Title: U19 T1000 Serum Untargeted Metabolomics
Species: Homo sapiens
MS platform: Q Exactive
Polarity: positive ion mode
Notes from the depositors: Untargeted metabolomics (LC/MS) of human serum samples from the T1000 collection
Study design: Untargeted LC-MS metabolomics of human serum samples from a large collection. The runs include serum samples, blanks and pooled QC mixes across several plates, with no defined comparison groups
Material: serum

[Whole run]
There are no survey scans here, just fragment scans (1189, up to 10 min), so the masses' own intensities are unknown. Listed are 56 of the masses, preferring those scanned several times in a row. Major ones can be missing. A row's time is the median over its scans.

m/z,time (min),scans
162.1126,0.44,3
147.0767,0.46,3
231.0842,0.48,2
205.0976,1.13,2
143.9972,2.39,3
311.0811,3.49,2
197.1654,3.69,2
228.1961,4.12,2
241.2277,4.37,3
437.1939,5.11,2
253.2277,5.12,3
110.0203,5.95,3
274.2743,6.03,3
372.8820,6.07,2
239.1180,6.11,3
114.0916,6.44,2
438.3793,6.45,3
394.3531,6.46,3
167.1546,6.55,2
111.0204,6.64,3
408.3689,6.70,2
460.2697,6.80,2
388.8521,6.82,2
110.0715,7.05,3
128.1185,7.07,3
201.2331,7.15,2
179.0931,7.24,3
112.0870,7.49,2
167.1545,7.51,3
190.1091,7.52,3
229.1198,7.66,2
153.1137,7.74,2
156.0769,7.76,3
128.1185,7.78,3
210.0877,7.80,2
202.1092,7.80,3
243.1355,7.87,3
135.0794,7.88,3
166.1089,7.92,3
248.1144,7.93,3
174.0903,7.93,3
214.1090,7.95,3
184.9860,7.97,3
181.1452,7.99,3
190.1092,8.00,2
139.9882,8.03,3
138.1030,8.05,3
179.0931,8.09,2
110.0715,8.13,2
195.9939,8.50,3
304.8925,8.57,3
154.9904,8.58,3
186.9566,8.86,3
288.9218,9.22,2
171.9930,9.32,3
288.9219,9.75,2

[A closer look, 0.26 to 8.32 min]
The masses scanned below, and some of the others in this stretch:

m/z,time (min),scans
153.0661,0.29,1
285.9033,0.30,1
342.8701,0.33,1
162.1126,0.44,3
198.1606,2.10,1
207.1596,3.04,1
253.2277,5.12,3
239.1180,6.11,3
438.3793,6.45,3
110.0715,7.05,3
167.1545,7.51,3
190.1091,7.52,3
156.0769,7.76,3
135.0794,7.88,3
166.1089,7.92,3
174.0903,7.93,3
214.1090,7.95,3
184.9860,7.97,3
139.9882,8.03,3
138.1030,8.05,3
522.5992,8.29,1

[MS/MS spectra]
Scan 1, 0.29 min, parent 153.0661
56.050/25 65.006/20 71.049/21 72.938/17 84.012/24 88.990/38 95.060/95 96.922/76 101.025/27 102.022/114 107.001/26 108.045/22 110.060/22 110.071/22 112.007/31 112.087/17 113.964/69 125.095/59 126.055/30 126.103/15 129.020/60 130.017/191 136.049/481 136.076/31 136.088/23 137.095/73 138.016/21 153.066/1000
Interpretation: Likely formula C7H8N2O2 ([M+H]+, ion C7H9N2O2+).

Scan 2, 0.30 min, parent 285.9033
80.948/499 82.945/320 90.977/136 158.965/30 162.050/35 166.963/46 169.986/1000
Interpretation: Reads as inorganic or metal-containing ion. Confidence 0.80.

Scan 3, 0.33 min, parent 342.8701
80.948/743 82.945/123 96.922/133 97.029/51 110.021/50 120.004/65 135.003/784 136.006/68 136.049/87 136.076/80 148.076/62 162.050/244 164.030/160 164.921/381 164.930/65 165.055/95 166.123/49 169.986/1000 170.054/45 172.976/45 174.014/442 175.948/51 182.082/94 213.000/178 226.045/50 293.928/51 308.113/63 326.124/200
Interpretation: Reads as inorganic or metal-containing ion. A better scan would help confirm this. Confidence 0.73.

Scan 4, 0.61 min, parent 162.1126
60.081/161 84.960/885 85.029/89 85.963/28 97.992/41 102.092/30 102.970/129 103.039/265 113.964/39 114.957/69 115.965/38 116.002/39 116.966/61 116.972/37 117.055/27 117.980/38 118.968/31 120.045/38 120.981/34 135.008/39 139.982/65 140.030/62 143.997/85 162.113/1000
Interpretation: Ion formula C7H16NO3+; adduct and structure open.

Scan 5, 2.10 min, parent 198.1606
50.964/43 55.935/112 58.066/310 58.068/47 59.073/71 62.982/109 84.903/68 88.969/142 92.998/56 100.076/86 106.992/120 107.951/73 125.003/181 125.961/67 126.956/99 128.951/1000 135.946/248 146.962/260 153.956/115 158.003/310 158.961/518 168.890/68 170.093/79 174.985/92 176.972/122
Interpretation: Fragments with one fitting formula: 100.076 C5H10NO+, 58.066 C3H8N+.

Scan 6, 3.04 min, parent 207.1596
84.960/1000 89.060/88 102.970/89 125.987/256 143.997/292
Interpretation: Tentative composition C10H23O4+. The call may need more than this one scan. Some main peaks are unassigned, so the spectrum may be mixed.

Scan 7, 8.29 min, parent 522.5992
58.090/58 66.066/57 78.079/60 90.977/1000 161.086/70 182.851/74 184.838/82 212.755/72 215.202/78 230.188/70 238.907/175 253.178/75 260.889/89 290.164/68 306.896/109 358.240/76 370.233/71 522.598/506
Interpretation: Tentative composition C36H76N+. A better scan would help confirm this. Some main peaks are unassigned, so the spectrum may be mixed.

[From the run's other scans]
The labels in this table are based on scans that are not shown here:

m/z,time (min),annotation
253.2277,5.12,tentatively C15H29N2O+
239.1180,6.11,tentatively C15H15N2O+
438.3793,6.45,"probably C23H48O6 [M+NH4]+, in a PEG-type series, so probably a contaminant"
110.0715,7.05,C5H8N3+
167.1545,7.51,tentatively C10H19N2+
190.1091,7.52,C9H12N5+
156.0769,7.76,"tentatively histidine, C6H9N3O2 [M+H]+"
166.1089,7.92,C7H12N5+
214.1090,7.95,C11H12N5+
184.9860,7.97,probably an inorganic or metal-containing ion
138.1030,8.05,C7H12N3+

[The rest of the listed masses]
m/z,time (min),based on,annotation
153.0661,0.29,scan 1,probably C7H8N2O2 [M+H]+
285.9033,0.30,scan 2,probably an inorganic or metal-containing ion
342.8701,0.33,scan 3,probably an inorganic or metal-containing ion
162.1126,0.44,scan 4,probably C7H16NO3+
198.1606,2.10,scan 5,no label
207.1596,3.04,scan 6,tentatively C10H23O4+ (the spectrum may be mixed)
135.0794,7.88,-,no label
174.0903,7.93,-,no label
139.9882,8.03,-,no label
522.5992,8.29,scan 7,tentatively C36H76N+ (the spectrum may be mixed)